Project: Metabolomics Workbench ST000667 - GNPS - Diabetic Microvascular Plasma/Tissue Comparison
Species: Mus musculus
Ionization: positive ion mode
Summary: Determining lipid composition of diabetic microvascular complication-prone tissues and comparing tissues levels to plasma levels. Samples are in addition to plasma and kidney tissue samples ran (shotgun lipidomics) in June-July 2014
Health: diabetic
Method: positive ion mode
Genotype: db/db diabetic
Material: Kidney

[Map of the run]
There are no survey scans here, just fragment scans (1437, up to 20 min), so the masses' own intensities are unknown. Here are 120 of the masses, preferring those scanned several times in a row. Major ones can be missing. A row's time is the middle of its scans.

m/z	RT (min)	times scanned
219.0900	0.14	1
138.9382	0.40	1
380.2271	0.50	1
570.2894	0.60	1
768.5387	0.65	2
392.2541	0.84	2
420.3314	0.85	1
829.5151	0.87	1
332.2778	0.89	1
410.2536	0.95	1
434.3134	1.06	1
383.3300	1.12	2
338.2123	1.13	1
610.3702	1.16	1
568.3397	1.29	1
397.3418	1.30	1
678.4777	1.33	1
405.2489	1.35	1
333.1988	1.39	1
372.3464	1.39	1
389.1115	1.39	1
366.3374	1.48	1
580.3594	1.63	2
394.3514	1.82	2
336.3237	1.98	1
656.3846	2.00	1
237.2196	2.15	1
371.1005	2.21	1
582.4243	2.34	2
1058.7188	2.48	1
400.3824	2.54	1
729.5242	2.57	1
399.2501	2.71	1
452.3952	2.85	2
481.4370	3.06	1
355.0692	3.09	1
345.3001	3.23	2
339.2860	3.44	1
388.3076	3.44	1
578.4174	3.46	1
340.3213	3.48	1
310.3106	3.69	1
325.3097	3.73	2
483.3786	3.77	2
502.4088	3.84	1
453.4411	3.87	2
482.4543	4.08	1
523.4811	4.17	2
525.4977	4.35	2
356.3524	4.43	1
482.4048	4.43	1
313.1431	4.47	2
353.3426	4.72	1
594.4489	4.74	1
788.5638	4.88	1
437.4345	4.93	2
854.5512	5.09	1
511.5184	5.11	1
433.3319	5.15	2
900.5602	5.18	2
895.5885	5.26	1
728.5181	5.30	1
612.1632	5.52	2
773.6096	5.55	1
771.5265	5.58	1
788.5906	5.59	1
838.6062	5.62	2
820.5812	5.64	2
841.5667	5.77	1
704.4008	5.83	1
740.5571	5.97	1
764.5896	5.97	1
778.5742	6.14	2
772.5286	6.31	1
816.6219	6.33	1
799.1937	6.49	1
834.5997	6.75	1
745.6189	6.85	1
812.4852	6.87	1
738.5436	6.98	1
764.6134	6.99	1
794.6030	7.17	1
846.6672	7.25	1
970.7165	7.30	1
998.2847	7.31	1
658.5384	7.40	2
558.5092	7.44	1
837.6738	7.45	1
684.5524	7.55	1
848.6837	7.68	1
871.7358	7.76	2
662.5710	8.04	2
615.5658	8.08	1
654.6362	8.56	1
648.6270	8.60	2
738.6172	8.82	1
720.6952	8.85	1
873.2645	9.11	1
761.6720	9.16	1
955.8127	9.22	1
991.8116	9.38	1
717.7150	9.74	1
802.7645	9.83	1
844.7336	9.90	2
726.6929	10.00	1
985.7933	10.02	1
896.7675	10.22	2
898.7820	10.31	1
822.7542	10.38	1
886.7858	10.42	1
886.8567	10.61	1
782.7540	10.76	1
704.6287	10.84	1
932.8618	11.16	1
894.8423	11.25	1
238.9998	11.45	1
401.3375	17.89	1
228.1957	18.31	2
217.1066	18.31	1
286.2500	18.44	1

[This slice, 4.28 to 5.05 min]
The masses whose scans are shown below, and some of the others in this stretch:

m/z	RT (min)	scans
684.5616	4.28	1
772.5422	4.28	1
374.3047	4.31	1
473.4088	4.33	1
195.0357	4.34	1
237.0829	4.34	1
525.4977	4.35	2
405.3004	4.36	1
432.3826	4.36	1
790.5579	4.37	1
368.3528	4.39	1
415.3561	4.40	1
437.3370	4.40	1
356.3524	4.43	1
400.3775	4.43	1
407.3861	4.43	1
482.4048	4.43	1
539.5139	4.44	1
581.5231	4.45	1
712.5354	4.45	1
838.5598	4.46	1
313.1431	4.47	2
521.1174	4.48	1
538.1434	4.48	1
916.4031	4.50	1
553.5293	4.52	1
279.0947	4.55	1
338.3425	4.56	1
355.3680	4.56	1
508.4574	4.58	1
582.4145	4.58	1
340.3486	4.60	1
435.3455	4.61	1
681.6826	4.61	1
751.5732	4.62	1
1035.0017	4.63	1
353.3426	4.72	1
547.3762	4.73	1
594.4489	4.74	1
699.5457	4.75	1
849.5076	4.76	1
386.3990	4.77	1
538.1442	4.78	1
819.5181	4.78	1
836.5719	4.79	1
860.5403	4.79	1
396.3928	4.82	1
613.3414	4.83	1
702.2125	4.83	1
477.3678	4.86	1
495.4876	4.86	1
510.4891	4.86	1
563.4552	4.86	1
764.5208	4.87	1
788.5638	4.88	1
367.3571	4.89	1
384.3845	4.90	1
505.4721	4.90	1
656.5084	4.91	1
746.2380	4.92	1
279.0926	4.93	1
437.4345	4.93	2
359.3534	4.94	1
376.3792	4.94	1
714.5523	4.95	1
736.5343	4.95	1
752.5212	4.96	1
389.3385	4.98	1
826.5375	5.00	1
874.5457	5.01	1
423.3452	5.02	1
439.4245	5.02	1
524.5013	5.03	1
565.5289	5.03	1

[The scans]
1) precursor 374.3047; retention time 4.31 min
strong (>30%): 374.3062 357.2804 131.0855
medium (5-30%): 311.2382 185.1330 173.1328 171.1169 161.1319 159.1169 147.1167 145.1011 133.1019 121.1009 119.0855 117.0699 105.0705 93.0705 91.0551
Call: Tentative composition C24H40NO2+. Estimated probability 0.69.
Annotated peaks: 374.3062 C24H40NO2+ precursor; 357.2804 C24H37O2+ (NH3 lost); 311.2382 C22H31O+; 185.1330 C14H17+; 173.1328 C13H17+; 171.1169 C13H15+; 161.1319 C12H17+; 159.1169 C12H15+; 147.1167 C11H15+; 145.1011 C11H13+; 133.1019 C10H13+; 131.0855 C10H11+; 121.1009 C9H13+; 119.0855 C9H11+; 117.0699 C9H9+; 105.0705 C8H9+; 93.0705 C7H9+; 91.0551 C7H7+

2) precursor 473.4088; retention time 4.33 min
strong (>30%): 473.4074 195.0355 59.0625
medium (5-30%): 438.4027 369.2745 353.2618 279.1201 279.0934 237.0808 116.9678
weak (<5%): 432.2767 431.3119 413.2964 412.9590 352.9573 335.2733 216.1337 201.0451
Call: Tentative composition C30H53N2O2+. Another ion of the same compound would help confirm this. Much of the strong signal is not assigned to this ion.

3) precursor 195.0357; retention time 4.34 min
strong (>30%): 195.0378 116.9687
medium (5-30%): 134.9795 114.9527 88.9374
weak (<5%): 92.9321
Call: Likely inorganic or metal-containing ion. Estimated probability 0.80.

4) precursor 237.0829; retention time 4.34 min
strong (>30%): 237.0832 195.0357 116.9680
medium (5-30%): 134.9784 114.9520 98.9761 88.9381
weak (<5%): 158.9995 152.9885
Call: Likely inorganic or metal-containing ion. Estimated probability 0.93.

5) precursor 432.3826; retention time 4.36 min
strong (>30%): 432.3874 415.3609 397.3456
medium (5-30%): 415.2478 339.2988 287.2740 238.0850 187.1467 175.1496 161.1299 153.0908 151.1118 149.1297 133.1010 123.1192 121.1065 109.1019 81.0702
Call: The ion is C28H50NO2+.

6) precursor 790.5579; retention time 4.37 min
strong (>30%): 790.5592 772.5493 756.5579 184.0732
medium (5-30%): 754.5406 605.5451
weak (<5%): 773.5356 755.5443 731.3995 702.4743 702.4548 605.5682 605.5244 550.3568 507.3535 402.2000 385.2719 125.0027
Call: Tentative composition C42H81NO10P+. Estimated probability 0.69.
Annotated peaks: 790.5592 C42H81NO10P+ precursor; 773.5356 C42H78O10P+ (NH3 lost); 772.5493 C42H79NO9P+ (H2O lost); 754.5406 C42H77NO8P+ (2 H2O lost); 702.4743 C37H69NO9P+ (C5H12O lost); 184.0732 C5H15NO4P+

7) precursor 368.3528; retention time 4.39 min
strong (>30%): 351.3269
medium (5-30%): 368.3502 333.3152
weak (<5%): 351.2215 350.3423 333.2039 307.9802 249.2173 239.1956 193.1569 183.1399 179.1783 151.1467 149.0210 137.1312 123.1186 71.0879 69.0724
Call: The ion is C23H46NO2+. Estimated probability 0.97. Class: Fatty Acyls.
Annotated peaks: 368.3502 C23H46NO2+ precursor; 351.3269 C23H43O2+ (NH3 lost); 333.3152 C23H41O+ (H2O + NH3 lost)

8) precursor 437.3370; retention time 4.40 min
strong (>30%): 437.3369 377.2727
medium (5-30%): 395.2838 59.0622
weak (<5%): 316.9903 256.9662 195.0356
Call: The ion is C28H46NaO2+. Another ion of the same compound would help confirm this. Much of the strong signal is not assigned to this ion.

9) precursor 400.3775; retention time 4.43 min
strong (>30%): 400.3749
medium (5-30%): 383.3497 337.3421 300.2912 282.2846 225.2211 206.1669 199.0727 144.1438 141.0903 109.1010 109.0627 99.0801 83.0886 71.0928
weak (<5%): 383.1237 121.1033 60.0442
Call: Fragments with one fitting formula: 109.1010 C8H13+, 60.0442 C2H6NO+.

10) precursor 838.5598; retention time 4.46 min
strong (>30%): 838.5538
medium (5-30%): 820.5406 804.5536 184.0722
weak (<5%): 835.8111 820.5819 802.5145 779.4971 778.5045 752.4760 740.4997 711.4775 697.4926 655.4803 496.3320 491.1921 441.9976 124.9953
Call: A weak lead: PC 38:6;O2, C46H80NO10P, [M+H]+.

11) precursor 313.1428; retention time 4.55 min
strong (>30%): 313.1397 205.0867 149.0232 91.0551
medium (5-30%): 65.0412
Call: [M+H]+ of C19H20O4; probably Benzyl butyl phthalate, CCCCOC(=O)c1ccccc1C(=O)OCc1ccccc1 or a near isomer. Estimated probability 0.81. Class: Benzene and substituted derivatives.
Ranked candidates for C19H20O4 [M+H]+: Benzyl butyl phthalate, CCCCOC(=O)c1ccccc1C(=O)OCc1ccccc1, p=45%; not listed, p=55%
Annotated peaks: 205.0867 C12H13O3+; 149.0232 C8H5O3+; 91.0551 C7H7+

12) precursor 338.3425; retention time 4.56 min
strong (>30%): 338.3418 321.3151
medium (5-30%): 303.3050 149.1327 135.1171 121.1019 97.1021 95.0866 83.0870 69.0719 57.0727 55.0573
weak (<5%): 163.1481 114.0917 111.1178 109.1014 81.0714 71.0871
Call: A weak lead: FA 22:1 amide, C22H43NO, [M+H]+. Estimated probability 0.51.
Annotated peaks: 338.3418 C22H44NO+ precursor; 321.3151 C22H41O+ (NH3 lost); 303.3050 C22H39+ (H2O + NH3 lost); 163.1481 C12H19+; 149.1327 C11H17+; 135.1171 C10H15+; 121.1019 C9H13+; 114.0917 C6H12NO+; 111.1178 C8H15+; 109.1014 C8H13+; 97.1021 C7H13+; 95.0866 C7H11+

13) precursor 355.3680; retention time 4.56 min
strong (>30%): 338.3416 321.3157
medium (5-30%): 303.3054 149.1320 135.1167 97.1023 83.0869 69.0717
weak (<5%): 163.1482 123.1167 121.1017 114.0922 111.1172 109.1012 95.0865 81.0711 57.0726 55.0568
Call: Appears at about the same time as scan 12, and together they fit one molecule, C22H43NO, as [M+H]+ there and [M+NH4]+ here. So this ion is probably C22H47N2O+.
Annotated peaks: 338.3416 C22H44NO+ (NH3 lost); 149.1320 C11H17+; 135.1167 C10H15+; 121.1017 C9H13+; 97.1023 C7H13+; 95.0865 C7H11+

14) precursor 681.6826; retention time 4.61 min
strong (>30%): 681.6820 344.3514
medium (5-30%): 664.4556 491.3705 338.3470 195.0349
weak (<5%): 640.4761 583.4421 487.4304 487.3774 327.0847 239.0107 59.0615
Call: Formula candidates: C43H89N2O3+, score 0.22.

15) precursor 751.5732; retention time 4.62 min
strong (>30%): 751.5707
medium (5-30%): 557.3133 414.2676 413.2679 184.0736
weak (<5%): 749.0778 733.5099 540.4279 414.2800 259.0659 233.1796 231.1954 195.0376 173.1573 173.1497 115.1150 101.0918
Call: Likely formula C43H81N2O7P ([M+H-H2O]+, ion C43H80N2O6P+).

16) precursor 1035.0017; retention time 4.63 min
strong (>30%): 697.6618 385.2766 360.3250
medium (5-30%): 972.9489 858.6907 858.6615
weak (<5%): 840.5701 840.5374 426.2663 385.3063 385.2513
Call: Tentative composition C66H132NO6+. Estimated probability 0.76. Class: Glycerolipids.
Annotated peaks: 360.3250 C24H42NO+

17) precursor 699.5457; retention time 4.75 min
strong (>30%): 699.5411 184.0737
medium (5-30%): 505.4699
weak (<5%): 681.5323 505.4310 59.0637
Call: Lipid: SM 34:3;O2 (C39H75N2O6P, [M+H]+).
Annotated peaks: 699.5411 C39H76N2O6P+ precursor; 505.4699 C32H61N2O2+; 184.0737 C5H15NO4P+

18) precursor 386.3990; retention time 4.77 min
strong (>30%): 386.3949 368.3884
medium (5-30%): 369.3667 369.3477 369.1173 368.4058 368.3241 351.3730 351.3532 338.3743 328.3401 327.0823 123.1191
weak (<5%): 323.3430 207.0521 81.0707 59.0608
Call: Losses from the precursor: H2O to 368.3884. Fragments with one fitting formula: 59.0608 C2H7N2+. Formula candidates: C24H52NO2+, score 0.45.

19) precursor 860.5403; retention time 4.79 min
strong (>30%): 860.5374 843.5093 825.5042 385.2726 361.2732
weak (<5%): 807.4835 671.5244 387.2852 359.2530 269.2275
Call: Tentative composition C48H79NO10P+.
Annotated peaks: 860.5374 C48H79NO10P+ precursor; 825.5042 C48H74O9P+ (H2O + NH3 lost); 361.2732 C23H37O3+

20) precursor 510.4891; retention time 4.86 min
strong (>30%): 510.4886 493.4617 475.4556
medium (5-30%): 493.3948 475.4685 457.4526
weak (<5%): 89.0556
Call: Losses from the precursor: NH3 to 493.4617, H2O + NH3 to 475.4556.

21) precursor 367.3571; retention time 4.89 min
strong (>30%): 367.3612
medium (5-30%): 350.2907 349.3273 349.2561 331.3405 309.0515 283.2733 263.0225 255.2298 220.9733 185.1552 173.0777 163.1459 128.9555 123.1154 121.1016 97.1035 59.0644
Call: Fragments with one fitting formula: 121.1016 C9H13+.

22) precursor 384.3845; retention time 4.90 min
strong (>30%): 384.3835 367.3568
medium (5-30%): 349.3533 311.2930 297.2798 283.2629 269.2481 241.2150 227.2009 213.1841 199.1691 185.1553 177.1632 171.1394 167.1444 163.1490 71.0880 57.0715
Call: The ion is C24H50NO2+. Estimated probability 0.99. Class: Fatty Acyls.
Annotated peaks: 384.3835 C24H50NO2+ precursor; 367.3568 C24H47O2+ (NH3 lost); 311.2930 C20H39O2+ (C4H11N lost); 297.2798 C19H37O2+ (C5H13N lost); 283.2629 C18H35O2+; 269.2481 C17H33O2+; 241.2150 C15H29O2+; 227.2009 C14H27O2+; 213.1841 C13H25O2+; 199.1691 C12H23O2+; 177.1632 C13H21+; 167.1444 C11H19O+; 163.1490 C12H19+

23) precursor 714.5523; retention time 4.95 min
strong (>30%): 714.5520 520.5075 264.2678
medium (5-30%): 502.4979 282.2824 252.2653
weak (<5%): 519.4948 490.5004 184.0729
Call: [M+H]+ of C40H75NO9; probably CCCCCCCCCCCCCC=CC(O)C(COC1OC(C(=O)O)C(O)C(O)C1O)NC(=O)CCCCCCCCCCCCCCC or a near isomer. Estimated probability 0.79. Class: Sphingolipids.
Annotated peaks: 714.5520 C40H76NO9+ precursor; 520.5075 C34H66NO2+; 502.4979 C34H64NO+; 264.2678 C18H34N+

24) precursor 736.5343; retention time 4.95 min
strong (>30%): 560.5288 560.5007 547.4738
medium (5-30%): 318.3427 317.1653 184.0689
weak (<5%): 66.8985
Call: Comes out with scan 23, and together they fit one molecule, C40H75NO9, as [M+H]+ there and [M+Na]+ here. [M+Na]+ of C40H75NO9; probably CCCCCCCCCCCCCC=CC(O)C(COC1OC(C(=O)O)C(O)C(O)C1O)NC(=O)CCCCCCCCCCCCCCC or a near isomer. Estimated probability 0.74. Class: Sphingolipids. Another ion of the same compound would help confirm this.
Annotated peaks: 560.5007 C34H67NNaO3+

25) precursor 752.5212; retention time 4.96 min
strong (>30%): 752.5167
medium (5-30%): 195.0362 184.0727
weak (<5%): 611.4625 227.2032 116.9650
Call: Fragments are those of a phosphatidylcholine. Mass fits PC 34:5, C42H74NO8P, as [M+H]+. Sum composition; the individual chains are not resolved.
Annotated peaks: 752.5167 C42H75NO8P+ precursor; 184.0727 C5H15NO4P+

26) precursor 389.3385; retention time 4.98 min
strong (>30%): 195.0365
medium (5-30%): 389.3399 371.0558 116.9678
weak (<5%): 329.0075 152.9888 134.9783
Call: The ion is C24H46NaO2+. Another ion of the same compound would help confirm this. Much of the strong signal is not assigned to this ion.

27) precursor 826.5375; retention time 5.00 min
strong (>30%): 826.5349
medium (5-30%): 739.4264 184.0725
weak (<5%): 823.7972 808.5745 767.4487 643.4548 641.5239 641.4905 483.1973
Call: PC 40:10, C48H76NO8P, [M+H]+; phosphatidylcholine by its class-specific fragments.
Annotated peaks: 826.5349 C48H77NO8P+ precursor; 184.0725 C5H15NO4P+

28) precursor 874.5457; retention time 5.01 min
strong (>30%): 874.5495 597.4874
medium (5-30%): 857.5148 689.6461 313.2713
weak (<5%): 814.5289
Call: [M+NH4]+ of PI 36:5, C45H77O13P (rule-based lipid annotation).
Annotated peaks: 874.5495 C45H81NO13P+ precursor; 857.5148 C45H78O13P+ (NH3 lost)

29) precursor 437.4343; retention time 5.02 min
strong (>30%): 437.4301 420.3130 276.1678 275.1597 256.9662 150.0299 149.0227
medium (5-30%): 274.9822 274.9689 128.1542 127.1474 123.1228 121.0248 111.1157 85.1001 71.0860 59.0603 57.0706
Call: Fragments with one fitting formula: 127.1474 C9H19+, 71.0860 C5H11+, 59.0603 C2H7N2+, 57.0706 C4H9+.

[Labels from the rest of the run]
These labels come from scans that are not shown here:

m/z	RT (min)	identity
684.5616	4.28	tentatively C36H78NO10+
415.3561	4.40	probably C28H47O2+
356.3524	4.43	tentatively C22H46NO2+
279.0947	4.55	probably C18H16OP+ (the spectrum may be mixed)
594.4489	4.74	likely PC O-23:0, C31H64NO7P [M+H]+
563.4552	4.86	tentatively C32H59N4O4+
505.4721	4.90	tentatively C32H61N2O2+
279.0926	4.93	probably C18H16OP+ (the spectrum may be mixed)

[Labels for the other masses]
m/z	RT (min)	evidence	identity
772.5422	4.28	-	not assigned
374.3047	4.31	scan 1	tentatively C24H40NO2+
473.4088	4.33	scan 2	tentatively C30H53N2O2+ (the spectrum may be mixed)
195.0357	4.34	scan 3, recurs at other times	probably an inorganic or metal-containing ion (perhaps background, or a peak's tail)
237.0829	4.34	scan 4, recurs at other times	probably an inorganic or metal-containing ion (perhaps background, or a peak's tail)
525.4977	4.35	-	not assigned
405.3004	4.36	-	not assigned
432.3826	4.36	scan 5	probably C28H50NO2+
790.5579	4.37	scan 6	tentatively C42H81NO10P+
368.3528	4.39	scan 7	C23H46NO2+
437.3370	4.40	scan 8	probably C28H46NaO2+ (the spectrum may be mixed)
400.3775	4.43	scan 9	not assigned
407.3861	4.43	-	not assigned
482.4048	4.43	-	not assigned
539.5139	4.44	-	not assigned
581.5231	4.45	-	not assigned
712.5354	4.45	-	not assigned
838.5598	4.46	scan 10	tentatively PC 38:6;O2, C46H80NO10P [M+H]+
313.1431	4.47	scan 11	likely Benzyl butyl phthalate or an isomer, C19H20O4 [M+H]+, usually a lab contaminant
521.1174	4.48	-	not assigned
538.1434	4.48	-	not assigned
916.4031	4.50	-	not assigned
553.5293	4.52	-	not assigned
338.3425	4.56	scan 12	tentatively FA 22:1 amide, C22H43NO [M+H]+, usually a lab contaminant
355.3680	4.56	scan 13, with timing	probably [M+NH4]+ of the molecule that gives 338.3425 (tentatively FA 22:1 amide), usually a lab contaminant
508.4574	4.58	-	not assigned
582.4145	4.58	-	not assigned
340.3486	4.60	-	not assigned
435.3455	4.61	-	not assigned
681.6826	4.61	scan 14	not assigned
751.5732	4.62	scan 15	probably C43H81N2O7P [M+H-H2O]+
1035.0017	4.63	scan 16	tentatively C66H132NO6+
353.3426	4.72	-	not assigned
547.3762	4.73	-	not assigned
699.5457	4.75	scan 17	SM 34:3;O2, C39H75N2O6P [M+H]+
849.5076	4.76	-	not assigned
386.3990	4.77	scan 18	not assigned
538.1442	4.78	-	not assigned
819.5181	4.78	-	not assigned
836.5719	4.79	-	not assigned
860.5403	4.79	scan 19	tentatively C48H79NO10P+
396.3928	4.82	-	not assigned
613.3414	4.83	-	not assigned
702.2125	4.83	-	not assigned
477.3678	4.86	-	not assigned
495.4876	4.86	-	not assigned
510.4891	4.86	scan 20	not assigned
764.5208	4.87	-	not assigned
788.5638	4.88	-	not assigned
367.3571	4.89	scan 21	not assigned
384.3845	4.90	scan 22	C24H50NO2+
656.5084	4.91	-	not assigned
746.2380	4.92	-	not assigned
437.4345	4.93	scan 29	not assigned
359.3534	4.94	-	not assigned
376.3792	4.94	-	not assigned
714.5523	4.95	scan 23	likely CCCCCCCCCCCCCC=CC(O)C(COC1OC(C(=O)O)C(O)C(O)C1O)NC(=O)CCCCCCCCCCCCCCC or an isomer, C40H75NO9 [M+H]+
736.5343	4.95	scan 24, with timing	probably [M+Na]+ of the molecule that gives 714.5523 (C40H75NO9)
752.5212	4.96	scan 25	PC 34:5, C42H74NO8P [M+H]+
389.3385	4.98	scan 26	probably C24H46NaO2+ (the spectrum may be mixed)
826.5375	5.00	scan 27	PC 40:10, C48H76NO8P [M+H]+
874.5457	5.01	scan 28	PI 36:5, C45H77O13P [M+NH4]+
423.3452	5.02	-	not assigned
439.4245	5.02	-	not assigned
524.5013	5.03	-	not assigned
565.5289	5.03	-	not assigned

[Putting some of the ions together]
- At 4.56 min, 2 masses probably come from one molecule, tentatively FA 22:1 amide (C22H43NO), usually a lab contaminant: 338.3425 [M+H]+ and 355.3680 [M+NH4]+.
- At 4.95 min, 2 masses probably come from one molecule, likely CCCCCCCCCCCCCC=CC(O)C(COC1OC(C(=O)O)C(O)C(O)C1O)NC(=O)CCCCCCCCCCCCCCC or an isomer (C40H75NO9): 714.5523 [M+H]+ and 736.5343 [M+Na]+.